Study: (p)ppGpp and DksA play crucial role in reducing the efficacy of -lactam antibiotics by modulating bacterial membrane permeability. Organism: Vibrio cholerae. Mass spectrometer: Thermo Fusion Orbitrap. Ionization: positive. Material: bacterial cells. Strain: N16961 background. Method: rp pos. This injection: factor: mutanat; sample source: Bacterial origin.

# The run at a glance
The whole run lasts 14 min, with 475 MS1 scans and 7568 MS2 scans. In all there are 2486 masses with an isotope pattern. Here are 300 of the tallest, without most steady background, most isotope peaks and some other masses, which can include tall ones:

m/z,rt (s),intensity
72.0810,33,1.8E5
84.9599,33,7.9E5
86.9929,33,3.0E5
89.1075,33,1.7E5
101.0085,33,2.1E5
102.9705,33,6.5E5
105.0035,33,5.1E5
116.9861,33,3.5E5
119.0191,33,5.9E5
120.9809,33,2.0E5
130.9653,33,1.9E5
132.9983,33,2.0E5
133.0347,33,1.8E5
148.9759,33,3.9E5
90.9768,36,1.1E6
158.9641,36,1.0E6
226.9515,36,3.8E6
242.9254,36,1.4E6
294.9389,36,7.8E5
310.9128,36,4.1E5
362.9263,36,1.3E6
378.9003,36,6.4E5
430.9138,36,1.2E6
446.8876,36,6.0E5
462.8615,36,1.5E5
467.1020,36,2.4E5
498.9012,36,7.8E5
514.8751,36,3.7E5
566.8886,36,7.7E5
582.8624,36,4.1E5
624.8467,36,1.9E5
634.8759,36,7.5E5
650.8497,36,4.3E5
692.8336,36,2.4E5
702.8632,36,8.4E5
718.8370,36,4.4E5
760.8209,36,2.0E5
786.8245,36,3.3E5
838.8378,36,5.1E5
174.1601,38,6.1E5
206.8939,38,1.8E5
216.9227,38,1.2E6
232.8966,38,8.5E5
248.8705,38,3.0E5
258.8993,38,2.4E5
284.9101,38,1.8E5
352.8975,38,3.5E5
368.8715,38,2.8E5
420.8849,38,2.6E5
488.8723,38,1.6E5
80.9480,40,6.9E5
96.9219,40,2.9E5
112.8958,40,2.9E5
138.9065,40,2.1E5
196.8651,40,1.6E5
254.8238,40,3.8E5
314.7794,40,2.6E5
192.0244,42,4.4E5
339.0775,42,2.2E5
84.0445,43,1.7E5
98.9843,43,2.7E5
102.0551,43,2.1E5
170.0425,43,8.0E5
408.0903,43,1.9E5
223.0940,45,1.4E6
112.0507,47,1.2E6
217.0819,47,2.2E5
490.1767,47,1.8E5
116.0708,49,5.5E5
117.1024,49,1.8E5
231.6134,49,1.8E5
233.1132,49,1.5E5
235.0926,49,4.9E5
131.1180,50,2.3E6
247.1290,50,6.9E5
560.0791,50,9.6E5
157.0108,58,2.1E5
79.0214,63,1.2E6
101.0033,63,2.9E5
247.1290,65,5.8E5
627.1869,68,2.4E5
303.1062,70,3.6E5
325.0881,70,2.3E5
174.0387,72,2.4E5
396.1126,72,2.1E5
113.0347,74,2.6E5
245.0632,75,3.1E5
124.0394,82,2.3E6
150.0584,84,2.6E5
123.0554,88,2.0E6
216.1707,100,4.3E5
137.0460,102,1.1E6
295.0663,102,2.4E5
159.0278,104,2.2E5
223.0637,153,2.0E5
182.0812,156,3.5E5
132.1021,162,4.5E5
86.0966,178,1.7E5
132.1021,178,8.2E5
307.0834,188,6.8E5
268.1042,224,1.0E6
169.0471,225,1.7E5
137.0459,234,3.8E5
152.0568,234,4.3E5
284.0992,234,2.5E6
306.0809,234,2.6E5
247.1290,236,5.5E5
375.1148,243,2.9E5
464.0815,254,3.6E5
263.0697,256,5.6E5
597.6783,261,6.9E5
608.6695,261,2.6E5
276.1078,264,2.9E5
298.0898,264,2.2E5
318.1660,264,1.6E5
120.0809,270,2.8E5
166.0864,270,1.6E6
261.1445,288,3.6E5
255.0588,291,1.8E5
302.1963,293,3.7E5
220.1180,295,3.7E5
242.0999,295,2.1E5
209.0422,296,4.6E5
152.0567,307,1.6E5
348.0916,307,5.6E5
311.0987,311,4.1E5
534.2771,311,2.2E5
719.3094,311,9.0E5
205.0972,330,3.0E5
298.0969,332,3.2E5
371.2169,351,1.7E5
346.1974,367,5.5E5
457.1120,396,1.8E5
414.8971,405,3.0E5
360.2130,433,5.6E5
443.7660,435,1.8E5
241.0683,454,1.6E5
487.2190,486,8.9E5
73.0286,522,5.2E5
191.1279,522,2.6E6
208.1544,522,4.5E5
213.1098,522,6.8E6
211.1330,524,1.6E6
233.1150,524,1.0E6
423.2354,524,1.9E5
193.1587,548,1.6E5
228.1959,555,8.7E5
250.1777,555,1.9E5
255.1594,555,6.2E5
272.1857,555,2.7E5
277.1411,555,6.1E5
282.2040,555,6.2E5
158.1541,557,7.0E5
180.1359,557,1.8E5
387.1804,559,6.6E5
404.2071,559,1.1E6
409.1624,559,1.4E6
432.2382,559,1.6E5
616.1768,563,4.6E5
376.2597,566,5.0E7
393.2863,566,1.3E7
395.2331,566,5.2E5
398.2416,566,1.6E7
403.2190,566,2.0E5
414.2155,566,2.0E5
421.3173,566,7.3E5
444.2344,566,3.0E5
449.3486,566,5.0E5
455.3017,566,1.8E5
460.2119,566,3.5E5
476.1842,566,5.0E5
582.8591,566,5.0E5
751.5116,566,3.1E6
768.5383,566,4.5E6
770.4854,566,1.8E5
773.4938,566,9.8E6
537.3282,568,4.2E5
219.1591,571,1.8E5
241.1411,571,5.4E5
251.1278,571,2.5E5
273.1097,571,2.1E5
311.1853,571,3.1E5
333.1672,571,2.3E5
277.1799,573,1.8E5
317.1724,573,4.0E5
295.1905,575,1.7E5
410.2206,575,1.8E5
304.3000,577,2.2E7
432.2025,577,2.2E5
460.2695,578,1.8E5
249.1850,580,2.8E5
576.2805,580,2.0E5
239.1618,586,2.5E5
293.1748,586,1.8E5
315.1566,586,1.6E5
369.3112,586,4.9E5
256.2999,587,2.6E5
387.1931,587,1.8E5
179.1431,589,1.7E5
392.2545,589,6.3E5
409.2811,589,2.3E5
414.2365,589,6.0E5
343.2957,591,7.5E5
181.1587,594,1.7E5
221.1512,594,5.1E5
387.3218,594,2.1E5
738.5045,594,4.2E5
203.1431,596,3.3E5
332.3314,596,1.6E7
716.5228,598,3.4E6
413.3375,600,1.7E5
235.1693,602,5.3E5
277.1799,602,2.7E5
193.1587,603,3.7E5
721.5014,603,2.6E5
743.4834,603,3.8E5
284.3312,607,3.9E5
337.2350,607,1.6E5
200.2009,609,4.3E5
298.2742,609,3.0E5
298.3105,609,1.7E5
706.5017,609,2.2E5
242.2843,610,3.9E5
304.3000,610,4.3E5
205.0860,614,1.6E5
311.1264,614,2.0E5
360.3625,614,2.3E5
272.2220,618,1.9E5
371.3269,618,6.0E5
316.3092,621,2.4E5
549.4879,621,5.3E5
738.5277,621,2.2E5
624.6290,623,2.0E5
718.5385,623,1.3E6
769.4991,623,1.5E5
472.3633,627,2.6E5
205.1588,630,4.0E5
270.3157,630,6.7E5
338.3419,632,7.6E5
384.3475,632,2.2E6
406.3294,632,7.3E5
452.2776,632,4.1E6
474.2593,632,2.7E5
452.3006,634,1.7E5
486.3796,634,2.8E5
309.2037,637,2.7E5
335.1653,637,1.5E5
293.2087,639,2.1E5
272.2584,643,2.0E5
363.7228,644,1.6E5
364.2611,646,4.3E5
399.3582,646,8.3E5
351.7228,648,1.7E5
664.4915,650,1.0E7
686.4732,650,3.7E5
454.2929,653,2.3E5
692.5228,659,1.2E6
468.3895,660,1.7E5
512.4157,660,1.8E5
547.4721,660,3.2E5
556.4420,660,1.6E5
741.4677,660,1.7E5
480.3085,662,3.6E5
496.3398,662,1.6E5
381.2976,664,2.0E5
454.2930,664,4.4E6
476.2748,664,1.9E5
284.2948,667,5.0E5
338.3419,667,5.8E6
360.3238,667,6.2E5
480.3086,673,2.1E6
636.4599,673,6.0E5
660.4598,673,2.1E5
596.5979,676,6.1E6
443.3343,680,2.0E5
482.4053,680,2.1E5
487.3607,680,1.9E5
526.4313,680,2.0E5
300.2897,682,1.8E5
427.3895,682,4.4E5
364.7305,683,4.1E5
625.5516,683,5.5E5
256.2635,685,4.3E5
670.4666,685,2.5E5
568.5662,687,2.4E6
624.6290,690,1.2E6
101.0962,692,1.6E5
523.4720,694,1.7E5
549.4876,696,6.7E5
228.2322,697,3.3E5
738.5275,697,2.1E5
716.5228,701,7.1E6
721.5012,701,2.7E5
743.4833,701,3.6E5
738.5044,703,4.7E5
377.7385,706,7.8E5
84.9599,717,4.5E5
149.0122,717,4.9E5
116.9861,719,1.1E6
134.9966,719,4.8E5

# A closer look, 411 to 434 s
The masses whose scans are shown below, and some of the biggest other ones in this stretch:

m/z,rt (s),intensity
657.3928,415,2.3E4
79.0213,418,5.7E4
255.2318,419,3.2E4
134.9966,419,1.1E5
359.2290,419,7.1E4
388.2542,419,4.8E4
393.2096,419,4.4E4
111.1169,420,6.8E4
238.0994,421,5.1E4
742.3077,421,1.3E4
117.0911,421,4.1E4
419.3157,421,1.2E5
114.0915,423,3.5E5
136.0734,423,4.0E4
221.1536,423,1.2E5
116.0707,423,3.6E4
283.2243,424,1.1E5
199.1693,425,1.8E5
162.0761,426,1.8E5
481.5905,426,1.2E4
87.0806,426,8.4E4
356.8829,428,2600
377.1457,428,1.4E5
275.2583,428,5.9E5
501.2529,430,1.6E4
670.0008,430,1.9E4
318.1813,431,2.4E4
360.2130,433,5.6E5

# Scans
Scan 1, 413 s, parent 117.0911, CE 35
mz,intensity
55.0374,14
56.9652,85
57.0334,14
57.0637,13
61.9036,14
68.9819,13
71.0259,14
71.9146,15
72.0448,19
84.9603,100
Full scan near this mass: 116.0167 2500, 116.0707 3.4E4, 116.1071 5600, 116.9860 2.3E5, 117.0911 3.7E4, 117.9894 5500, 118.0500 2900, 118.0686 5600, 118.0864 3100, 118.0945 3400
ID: C6H13O2+; most likely C6H12O2 as [M+H]+. No structure assigned. Some main peaks are unassigned, so the spectrum may be mixed. The spectrum may be mixed.

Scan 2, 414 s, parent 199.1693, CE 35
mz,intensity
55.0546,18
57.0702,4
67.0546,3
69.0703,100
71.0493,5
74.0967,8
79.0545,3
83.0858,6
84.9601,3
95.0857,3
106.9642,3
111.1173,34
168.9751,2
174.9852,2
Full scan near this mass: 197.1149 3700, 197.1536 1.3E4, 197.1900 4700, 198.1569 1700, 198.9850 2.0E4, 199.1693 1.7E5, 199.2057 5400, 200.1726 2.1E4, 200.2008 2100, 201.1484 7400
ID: C12H23O2+; most likely C12H22O2 as [M+H]+. No structure assigned. Confidence 0.88.
Peak assignments: m/z 111.1173 C8H15+ (C4H8O2 lost); m/z 83.0858 C6H11+; m/z 71.0493 C4H7O+; m/z 69.0703 C5H9+; m/z 57.0702 C4H9+; m/z 55.0546 C4H7+

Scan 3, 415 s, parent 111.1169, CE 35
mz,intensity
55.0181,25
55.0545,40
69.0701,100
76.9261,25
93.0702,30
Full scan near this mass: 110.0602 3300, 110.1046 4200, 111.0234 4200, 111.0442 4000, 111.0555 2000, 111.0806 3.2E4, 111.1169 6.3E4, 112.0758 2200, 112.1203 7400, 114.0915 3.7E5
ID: Composition C8H15+; not identified further. Confidence 1.00.
Peak assignments: m/z 69.0701 C5H9+ (C3H6 lost); m/z 55.0545 C4H7+ (C4H8 lost)

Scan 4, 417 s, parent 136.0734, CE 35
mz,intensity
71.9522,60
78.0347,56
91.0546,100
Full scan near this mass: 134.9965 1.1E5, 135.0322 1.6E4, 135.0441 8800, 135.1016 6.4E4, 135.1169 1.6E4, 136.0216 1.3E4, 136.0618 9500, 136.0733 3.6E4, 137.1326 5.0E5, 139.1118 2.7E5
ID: Composition C6H11NNaO+; not identified further. Another ion of the same compound would help confirm this.

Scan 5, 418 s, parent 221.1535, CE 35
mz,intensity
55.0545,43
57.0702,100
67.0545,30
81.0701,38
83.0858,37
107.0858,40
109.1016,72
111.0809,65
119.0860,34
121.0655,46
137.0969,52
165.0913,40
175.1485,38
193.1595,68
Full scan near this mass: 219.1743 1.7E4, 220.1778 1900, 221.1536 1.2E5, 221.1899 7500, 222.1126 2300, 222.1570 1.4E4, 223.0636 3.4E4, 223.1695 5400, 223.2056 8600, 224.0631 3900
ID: Composition C14H21O2+; not identified further. Confidence 1.00.
Peak assignments: m/z 193.1595 C13H21O+ (CO lost); m/z 175.1485 C13H19+ (CH2O2 lost); m/z 165.0913 C10H13O2+ (C4H8 lost); m/z 137.0969 C9H13O+ (C5H8O lost); m/z 121.0655 C8H9O+; m/z 119.0860 C9H11+; m/z 111.0809 C7H11O+; m/z 109.1016 C8H13+; m/z 107.0858 C8H11+; m/z 83.0858 C6H11+; m/z 81.0701 C6H9+; m/z 67.0545 C5H7+; m/z 57.0702 C4H9+; m/z 55.0545 C4H7+

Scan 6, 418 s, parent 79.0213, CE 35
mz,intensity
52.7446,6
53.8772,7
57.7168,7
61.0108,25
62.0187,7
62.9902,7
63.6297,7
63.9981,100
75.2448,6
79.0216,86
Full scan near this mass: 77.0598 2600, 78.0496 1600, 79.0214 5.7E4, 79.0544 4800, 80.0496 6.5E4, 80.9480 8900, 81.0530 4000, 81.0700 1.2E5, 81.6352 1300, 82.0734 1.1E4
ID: [M+H]+ of C2H6OS: Dimethyl sulfoxide, C[S+](C)[O-]. Confidence 0.90.
Possible structures for C2H6OS [M+H]+ (probability): Dimethyl sulfoxide, C[S+](C)[O-], p=90%; none of these, p=10%
Peak assignments: m/z 79.0216 C2H7OS+ precursor; m/z 62.9902 CH3OS+ (CH4 lost); m/z 61.0108 C2H5S+ (H2O lost)

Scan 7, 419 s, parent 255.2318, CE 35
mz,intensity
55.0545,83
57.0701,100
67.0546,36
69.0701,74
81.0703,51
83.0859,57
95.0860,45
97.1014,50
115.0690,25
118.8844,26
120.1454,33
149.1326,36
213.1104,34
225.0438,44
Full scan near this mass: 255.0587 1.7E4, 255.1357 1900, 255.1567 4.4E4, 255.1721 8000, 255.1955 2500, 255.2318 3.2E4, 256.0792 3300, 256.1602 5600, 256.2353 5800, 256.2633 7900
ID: C16H31O2+; most likely C16H30O2 as [M+H]+. No structure assigned. Confidence 0.82. The spectrum may be mixed.
Peak assignments: m/z 97.1014 C7H13+; m/z 95.0860 C7H11+; m/z 83.0859 C6H11+; m/z 81.0703 C6H9+; m/z 69.0701 C5H9+; m/z 67.0546 C5H7+; m/z 57.0701 C4H9+; m/z 55.0545 C4H7+

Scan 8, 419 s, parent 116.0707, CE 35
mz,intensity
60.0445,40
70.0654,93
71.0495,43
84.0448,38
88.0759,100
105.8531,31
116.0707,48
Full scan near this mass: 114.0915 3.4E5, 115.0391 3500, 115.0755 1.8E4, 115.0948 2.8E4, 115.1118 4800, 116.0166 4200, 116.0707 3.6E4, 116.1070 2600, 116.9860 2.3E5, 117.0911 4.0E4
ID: Composition C5H10NO2+; not identified further. Confidence 0.99.
Peak assignments: m/z 116.0707 C5H10NO2+ precursor; m/z 88.0759 C4H10NO+ (CO lost); m/z 84.0448 C4H6NO+ (CH4O lost); m/z 71.0495 C4H7O+ (CH3NO lost); m/z 70.0654 C4H8N+ (CH2O2 lost); m/z 60.0445 C2H6NO+ (C3H4O lost)

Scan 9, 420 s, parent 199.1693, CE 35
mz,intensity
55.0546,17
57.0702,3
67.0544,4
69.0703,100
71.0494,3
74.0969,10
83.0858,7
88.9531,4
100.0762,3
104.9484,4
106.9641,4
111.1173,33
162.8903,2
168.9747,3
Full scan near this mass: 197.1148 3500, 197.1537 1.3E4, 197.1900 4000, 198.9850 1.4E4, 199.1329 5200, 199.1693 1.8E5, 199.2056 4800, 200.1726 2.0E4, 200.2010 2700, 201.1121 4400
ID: Composition C12H23O2+; not identified further. Confidence 1.00.
Peak assignments: m/z 111.1173 C8H15+ (C4H8O2 lost); m/z 83.0858 C6H11+; m/z 69.0703 C5H9+; m/z 67.0544 C5H7+; m/z 55.0546 C4H7+

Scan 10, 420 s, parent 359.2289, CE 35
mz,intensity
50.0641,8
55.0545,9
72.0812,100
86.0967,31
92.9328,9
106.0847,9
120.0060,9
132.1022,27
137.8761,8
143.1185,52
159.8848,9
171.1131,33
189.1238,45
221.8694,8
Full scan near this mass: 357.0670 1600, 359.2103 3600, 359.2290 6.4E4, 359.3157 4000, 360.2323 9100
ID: C16H31N4O5+; most likely C16H30N4O5 as [M+H]+. No structure assigned. Confidence 0.97. Class: Polypeptides.
Peak assignments: m/z 189.1238 C8H17N2O3+; m/z 171.1131 C8H15N2O2+; m/z 143.1185 C7H15N2O+; m/z 132.1022 C6H14NO2+; m/z 86.0967 C5H12N+; m/z 72.0812 C4H10N+; m/z 55.0545 C4H7+

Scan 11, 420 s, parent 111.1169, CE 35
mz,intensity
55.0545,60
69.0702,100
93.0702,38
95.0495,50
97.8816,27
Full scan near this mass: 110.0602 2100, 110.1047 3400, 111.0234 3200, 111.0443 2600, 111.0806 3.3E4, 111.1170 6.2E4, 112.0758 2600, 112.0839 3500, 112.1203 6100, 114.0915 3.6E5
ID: Composition C8H15+; not identified further. Confidence 1.00.
Peak assignments: m/z 69.0702 C5H9+ (C3H6 lost); m/z 55.0545 C4H7+ (C4H8 lost)

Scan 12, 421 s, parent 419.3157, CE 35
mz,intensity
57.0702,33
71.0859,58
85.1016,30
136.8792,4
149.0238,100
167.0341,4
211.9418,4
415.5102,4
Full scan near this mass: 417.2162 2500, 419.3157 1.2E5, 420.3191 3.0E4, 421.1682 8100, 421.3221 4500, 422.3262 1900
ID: C26H43O4+ fits the precursor's mass; [M+H]+ of C26H42O4. Structure not assigned.
Peak assignments: m/z 167.0341 C8H7O4+; m/z 149.0238 C8H5O3+; m/z 85.1016 C6H13+; m/z 71.0859 C5H11+; m/z 57.0702 C4H9+

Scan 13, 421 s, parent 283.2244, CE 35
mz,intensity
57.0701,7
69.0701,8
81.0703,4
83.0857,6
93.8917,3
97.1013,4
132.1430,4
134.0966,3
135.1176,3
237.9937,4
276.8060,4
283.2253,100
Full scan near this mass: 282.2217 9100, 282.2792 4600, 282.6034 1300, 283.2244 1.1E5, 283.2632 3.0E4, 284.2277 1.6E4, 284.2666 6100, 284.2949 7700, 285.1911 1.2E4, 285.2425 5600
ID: C15H32NaO3+; most likely C15H32O3 as [M+Na]+. No structure assigned. Confidence 0.90. Class: Organooxygen compounds. Another ion of the same compound would help confirm this.
Peak assignments: m/z 283.2253 C15H32NaO3+ precursor; m/z 135.1176 C10H15+; m/z 97.1013 C7H13+; m/z 83.0857 C6H11+; m/z 81.0703 C6H9+; m/z 69.0701 C5H9+; m/z 57.0701 C4H9+

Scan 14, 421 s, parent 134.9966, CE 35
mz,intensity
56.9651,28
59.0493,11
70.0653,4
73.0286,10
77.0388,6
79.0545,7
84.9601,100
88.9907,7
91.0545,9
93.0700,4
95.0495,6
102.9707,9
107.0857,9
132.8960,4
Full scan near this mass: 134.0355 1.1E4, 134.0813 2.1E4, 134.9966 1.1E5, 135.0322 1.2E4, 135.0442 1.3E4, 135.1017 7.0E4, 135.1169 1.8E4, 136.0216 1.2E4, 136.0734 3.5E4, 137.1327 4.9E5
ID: Likely calcium adduct ion: CaC2H7O4+. Confidence 0.78. The spectrum may be mixed.

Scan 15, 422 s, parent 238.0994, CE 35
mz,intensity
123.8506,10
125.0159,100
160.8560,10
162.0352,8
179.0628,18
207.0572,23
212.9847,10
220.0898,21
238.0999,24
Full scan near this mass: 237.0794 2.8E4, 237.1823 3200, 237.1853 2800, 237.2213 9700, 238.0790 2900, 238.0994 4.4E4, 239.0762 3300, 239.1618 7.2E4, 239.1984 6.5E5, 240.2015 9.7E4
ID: [M+H]+ of C13H16ClNO: Ketamine, CNC1(c2ccccc2Cl)CCCCC1=O. Confidence 0.91. Class: Benzene and substituted derivatives.
Possible structures for C13H16ClNO [M+H]+ (probability): Ketamine, CNC1(c2ccccc2Cl)CCCCC1=O, p=91%; none of these, p=9%
Peak assignments: m/z 238.0999 C13H17ClNO+ precursor; m/z 220.0898 C13H15ClN+ (H2O lost); m/z 207.0572 C12H12ClO+ (CH5N lost); m/z 179.0628 C11H12Cl+ (C2H5NO lost); m/z 125.0159 C7H6Cl+ chlorobenzyl

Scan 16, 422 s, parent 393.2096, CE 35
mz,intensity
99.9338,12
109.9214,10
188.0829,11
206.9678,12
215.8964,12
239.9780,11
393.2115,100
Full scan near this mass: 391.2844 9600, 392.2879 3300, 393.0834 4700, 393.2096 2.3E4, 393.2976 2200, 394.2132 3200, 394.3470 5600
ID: Tentative composition C16H34NaO9+. Another ion of the same compound would help confirm this.

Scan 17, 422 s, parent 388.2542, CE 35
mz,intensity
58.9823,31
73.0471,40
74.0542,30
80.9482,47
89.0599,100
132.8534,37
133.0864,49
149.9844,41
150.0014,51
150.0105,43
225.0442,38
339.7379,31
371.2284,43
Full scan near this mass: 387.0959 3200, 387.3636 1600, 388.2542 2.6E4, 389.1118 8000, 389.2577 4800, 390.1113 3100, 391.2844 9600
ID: Likely Octaethylene glycol, OCCOCCOCCOCCOCCOCCOCCOCCO (C16H34O9, [M+NH4]+). Some main peaks are unassigned, so the spectrum may be mixed.

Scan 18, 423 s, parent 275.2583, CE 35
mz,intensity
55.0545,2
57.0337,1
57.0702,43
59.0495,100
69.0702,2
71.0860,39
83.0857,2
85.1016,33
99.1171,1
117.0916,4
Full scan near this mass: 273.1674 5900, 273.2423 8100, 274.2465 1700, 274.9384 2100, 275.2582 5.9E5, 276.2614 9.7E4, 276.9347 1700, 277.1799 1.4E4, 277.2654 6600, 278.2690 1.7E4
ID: C16H35O3+; most likely C16H34O3 as [M+H]+. No structure assigned. Confidence 0.99.
Possible structures for C16H34O3 [M+H]+ (probability): 1-(1-decoxypropan-2-yloxy)propan-2-ol, CCCCCCCCCCOCC(C)OCC(C)O, p=11%; CC(C)CCCC(C)CCOCC(C)OCC(C)O (in silico), p=8%; none of these, p=81%
Peak assignments: m/z 117.0916 C6H13O2+; m/z 85.1016 C6H13+; m/z 71.0860 C5H11+; m/z 59.0495 C3H7O+; m/z 57.0702 C4H9+

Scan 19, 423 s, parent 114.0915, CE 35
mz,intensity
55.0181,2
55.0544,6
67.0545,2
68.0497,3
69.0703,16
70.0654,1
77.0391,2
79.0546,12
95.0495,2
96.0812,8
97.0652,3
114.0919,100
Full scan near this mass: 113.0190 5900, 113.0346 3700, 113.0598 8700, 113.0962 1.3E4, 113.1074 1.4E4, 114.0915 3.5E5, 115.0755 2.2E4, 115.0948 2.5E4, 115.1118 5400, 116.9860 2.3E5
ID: Composition C6H12NO+; not identified further. Confidence 1.00.
Peak assignments: m/z 114.0919 C6H12NO+ precursor; m/z 97.0652 C6H9O+ (NH3 lost); m/z 96.0812 C6H10N+ (H2O lost); m/z 79.0546 C6H7+ (H2O + NH3 lost); m/z 70.0654 C4H8N+ (C2H4O lost); m/z 69.0703 C5H9+ (CH3NO lost); m/z 68.0497 C4H6N+ (C2H6O lost); m/z 67.0545 C5H7+ (CH5NO lost); m/z 55.0544 C4H7+ (C2H5NO lost); m/z 55.0181 C3H3O+ (C3H9N lost)

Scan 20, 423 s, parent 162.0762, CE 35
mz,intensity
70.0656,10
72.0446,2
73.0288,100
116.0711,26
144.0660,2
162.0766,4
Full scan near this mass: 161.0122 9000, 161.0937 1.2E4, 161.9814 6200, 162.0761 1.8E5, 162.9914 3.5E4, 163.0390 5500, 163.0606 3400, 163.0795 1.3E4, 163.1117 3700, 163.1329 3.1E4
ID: Composition C6H12NO4+; not identified further. Confidence 0.99.
Peak assignments: m/z 162.0766 C6H12NO4+ precursor; m/z 116.0711 C5H10NO2+ (CH2O2 lost); m/z 73.0288 C3H5O2+ (C3H7NO2 lost); m/z 70.0656 C4H8N+ (C2H4O4 lost)

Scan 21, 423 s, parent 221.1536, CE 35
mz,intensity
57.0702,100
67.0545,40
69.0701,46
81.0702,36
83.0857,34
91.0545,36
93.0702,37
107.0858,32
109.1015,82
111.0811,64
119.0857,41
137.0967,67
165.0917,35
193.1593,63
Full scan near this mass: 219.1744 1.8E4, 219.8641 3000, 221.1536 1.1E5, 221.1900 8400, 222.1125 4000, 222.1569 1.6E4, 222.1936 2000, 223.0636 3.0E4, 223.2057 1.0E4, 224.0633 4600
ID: Composition C14H21O2+; not identified further. Confidence 1.00.
Peak assignments: m/z 193.1593 C13H21O+ (CO lost); m/z 165.0917 C10H13O2+ (C4H8 lost); m/z 137.0967 C9H13O+ (C5H8O lost); m/z 119.0857 C9H11+; m/z 111.0811 C7H11O+; m/z 109.1015 C8H13+; m/z 107.0858 C8H11+; m/z 93.0702 C7H9+; m/z 91.0545 C7H7+; m/z 83.0857 C6H11+; m/z 81.0702 C6H9+; m/z 69.0701 C5H9+; m/z 67.0545 C5H7+; m/z 57.0702 C4H9+

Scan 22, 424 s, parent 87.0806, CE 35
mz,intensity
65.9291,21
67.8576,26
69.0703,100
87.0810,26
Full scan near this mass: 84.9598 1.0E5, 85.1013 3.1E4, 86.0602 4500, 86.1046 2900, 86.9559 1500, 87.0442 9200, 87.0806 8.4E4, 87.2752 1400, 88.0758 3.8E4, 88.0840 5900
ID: Tentative composition C5H11O+. Confidence 0.51.
Possible structures for C5H10O [M+H]+ (probability): Cyclopentanol, OC1CCCC1, p=14%; 2-methyl-3-buten-2-ol, C=CC(C)(C)O, p=4%; none of these, p=82%
Peak assignments: m/z 87.0810 C5H11O+ precursor; m/z 69.0703 C5H9+ (H2O lost)

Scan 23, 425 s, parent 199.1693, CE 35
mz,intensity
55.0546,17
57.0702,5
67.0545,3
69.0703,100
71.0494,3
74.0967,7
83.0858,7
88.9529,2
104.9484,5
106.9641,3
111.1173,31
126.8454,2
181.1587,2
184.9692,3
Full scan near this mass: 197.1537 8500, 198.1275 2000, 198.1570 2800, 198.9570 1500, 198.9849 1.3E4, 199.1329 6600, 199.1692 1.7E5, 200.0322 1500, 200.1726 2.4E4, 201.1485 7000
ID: Composition C12H23O2+; not identified further. Confidence 1.00.
Peak assignments: m/z 111.1173 C8H15+ (C4H8O2 lost); m/z 83.0858 C6H11+; m/z 69.0703 C5H9+; m/z 57.0702 C4H9+; m/z 55.0546 C4H7+

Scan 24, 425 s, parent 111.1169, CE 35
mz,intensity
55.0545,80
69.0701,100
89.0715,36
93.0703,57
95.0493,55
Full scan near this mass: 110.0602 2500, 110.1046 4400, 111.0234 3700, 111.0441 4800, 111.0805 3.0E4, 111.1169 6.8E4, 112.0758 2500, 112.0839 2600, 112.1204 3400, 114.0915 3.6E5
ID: Composition C8H15+; not identified further. Confidence 1.00.
Peak assignments: m/z 69.0701 C5H9+ (C3H6 lost); m/z 55.0545 C4H7+ (C4H8 lost)

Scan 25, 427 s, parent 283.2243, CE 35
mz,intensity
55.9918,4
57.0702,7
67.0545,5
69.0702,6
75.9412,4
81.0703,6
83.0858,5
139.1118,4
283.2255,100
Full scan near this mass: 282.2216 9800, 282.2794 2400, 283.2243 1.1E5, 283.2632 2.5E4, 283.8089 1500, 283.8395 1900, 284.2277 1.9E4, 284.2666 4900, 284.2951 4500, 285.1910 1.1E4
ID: C15H32NaO3+; most likely C15H32O3 as [M+Na]+. No structure assigned. Confidence 0.90. Class: Organooxygen compounds. Another ion of the same compound would help confirm this.
Peak assignments: m/z 283.2255 C15H32NaO3+ precursor; m/z 139.1118 C9H15O+; m/z 83.0858 C6H11+; m/z 81.0703 C6H9+; m/z 69.0702 C5H9+; m/z 67.0545 C5H7+; m/z 57.0702 C4H9+

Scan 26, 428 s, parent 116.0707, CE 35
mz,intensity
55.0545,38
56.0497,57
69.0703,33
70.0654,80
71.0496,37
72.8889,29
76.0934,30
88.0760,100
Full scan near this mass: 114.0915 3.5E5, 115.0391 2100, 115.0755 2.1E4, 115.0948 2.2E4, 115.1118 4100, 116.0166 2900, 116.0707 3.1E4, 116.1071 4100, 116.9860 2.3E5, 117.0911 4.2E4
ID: Composition C5H10NO2+; not identified further. Confidence 0.99.
Peak assignments: m/z 88.0760 C4H10NO+ (CO lost); m/z 71.0496 C4H7O+ (CH3NO lost); m/z 70.0654 C4H8N+ (CH2O2 lost); m/z 56.0497 C3H6N+ (C2H4O2 lost); m/z 55.0545 C4H7+ (CH3NO2 lost)

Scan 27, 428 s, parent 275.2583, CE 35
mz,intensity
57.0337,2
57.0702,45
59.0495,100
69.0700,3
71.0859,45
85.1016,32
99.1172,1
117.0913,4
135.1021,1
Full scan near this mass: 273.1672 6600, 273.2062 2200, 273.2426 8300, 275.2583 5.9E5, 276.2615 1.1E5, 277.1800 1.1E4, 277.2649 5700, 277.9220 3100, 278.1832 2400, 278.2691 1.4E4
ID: C16H35O3+; most likely C16H34O3 as [M+H]+. No structure assigned. Confidence 0.99.
Possible structures for C16H34O3 [M+H]+ (probability): 1-(1-decoxypropan-2-yloxy)propan-2-ol, CCCCCCCCCCOCC(C)OCC(C)O, p=11%; CC(C)CCCC(C)CCOCC(C)OCC(C)O (in silico), p=8%; none of these, p=81%
Peak assignments: m/z 85.1016 C6H13+; m/z 71.0859 C5H11+; m/z 59.0495 C3H7O+; m/z 57.0702 C4H9+

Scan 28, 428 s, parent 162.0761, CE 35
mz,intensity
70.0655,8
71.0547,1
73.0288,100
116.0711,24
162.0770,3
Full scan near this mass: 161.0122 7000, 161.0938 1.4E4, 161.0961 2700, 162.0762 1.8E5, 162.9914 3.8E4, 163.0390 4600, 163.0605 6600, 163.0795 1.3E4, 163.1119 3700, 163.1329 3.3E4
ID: Composition C6H12NO4+; not identified further. Confidence 0.99.
Peak assignments: m/z 162.0770 C6H12NO4+ precursor; m/z 116.0711 C5H10NO2+ (CH2O2 lost); m/z 73.0288 C3H5O2+ (C3H7NO2 lost); m/z 70.0655 C4H8N+ (C2H4O4 lost)

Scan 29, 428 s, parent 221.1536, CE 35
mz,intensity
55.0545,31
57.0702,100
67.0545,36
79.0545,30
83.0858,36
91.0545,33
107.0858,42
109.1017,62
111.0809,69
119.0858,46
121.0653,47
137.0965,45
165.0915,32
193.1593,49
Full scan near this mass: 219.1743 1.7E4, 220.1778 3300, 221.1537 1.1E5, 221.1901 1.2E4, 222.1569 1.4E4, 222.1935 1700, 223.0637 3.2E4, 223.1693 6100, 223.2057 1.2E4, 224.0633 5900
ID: Composition C14H21O2+; not identified further. Confidence 1.00.
Peak assignments: m/z 193.1593 C13H21O+ (CO lost); m/z 165.0915 C10H13O2+ (C4H8 lost); m/z 137.0965 C9H13O+ (C5H8O lost); m/z 121.0653 C8H9O+; m/z 119.0858 C9H11+; m/z 111.0809 C7H11O+; m/z 109.1017 C8H13+; m/z 107.0858 C8H11+; m/z 91.0545 C7H7+; m/z 83.0858 C6H11+; m/z 79.0545 C6H7+; m/z 67.0545 C5H7+; m/z 57.0702 C4H9+; m/z 55.0545 C4H7+

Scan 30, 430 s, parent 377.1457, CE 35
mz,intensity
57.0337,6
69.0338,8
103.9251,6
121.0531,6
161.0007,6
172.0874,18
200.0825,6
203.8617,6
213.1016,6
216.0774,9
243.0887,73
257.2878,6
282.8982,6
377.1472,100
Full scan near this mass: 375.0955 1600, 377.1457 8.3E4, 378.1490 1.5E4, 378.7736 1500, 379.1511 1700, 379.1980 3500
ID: Level 3: C17H20N4O6 | [M+H]+ | Riboflavin or isomer | Cc1cc2nc3c(=O)[nH]c(=O)nc-3n(CC(O)C(O)C(O)CO)c2cc1C. Belongs to Organoheterocyclic compounds / Pteridines and derivatives.
Peak assignments: m/z 377.1472 C17H21N4O6+ precursor; m/z 243.0887 C12H11N4O2+; m/z 216.0774 C11H10N3O2+; m/z 200.0825 C11H10N3O+; m/z 172.0874 C10H10N3+; m/z 69.0338 C4H5O+; m/z 57.0337 C3H5O+

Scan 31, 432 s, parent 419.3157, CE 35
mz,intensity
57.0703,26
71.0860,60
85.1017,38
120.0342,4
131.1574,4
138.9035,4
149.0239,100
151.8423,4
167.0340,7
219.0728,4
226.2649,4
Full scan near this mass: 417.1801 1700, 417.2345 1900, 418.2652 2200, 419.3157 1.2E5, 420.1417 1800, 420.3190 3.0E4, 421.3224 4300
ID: Formula C26H42O4 ([M+H]+), rings plus double bonds: 6. No structure assigned.
Peak assignments: m/z 167.0340 C8H7O4+; m/z 149.0239 C8H5O3+; m/z 85.1017 C6H13+; m/z 71.0860 C5H11+; m/z 57.0703 C4H9+

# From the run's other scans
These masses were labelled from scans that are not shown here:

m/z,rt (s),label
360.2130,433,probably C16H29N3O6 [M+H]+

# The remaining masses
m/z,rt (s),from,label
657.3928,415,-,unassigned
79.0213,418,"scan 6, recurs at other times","Dimethyl sulfoxide, C2H6OS [M+H]+, usually a lab contaminant (perhaps background, or a peak's tail)"
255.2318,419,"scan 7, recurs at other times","probably C16H30O2 [M+H]+ (the spectrum may be mixed) (perhaps background, or a peak's tail)"
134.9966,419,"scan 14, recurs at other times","probably a calcium adduct ion (perhaps background, or a peak's tail)"
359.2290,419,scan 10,probably C16H30N4O5 [M+H]+
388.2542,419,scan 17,"likely Octaethylene glycol, C16H34O9 [M+NH4]+ (the spectrum may be mixed), usually a lab contaminant"
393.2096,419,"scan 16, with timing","probably [M+Na]+ of the molecule that gives 388.2542 (likely Octaethylene glycol), usually a lab contaminant"
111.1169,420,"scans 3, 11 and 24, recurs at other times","C8H15+ (perhaps background, or a peak's tail)"
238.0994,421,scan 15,"Ketamine, C13H16ClNO [M+H]+"
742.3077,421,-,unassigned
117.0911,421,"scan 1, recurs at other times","probably C6H12O2 [M+H]+ (the spectrum may be mixed) (perhaps background, or a peak's tail)"
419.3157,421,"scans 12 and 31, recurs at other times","probably C26H42O4 [M+H]+ (perhaps background, or a peak's tail)"
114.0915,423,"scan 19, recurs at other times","C6H12NO+ (perhaps background, or a peak's tail)"
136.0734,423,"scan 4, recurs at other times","probably C6H11NNaO+ (perhaps background, or a peak's tail)"
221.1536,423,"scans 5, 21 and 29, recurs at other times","C14H21O2+ (perhaps background, or a peak's tail)"
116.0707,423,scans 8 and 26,C5H10NO2+
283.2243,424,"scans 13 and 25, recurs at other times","probably C15H32O3 [M+Na]+ (perhaps background, or a peak's tail)"
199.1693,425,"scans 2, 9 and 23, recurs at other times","probably C12H22O2 [M+H]+ (perhaps background, or a peak's tail)"
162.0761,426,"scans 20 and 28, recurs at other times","C6H12NO4+ (perhaps background, or a peak's tail)"
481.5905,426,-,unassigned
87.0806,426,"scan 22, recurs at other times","tentatively C5H11O+ (perhaps background, or a peak's tail)"
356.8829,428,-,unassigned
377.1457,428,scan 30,"tentatively Riboflavin or an isomer, C17H20N4O6 [M+H]+"
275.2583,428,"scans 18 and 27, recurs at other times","probably C16H34O3 [M+H]+ (perhaps background, or a peak's tail)"
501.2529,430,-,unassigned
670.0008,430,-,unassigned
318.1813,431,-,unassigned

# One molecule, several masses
- At 419 s, 2 masses probably come from one molecule, likely Octaethylene glycol (C16H34O9), usually a lab contaminant: 388.2542 [M+NH4]+ and 393.2096 [M+Na]+.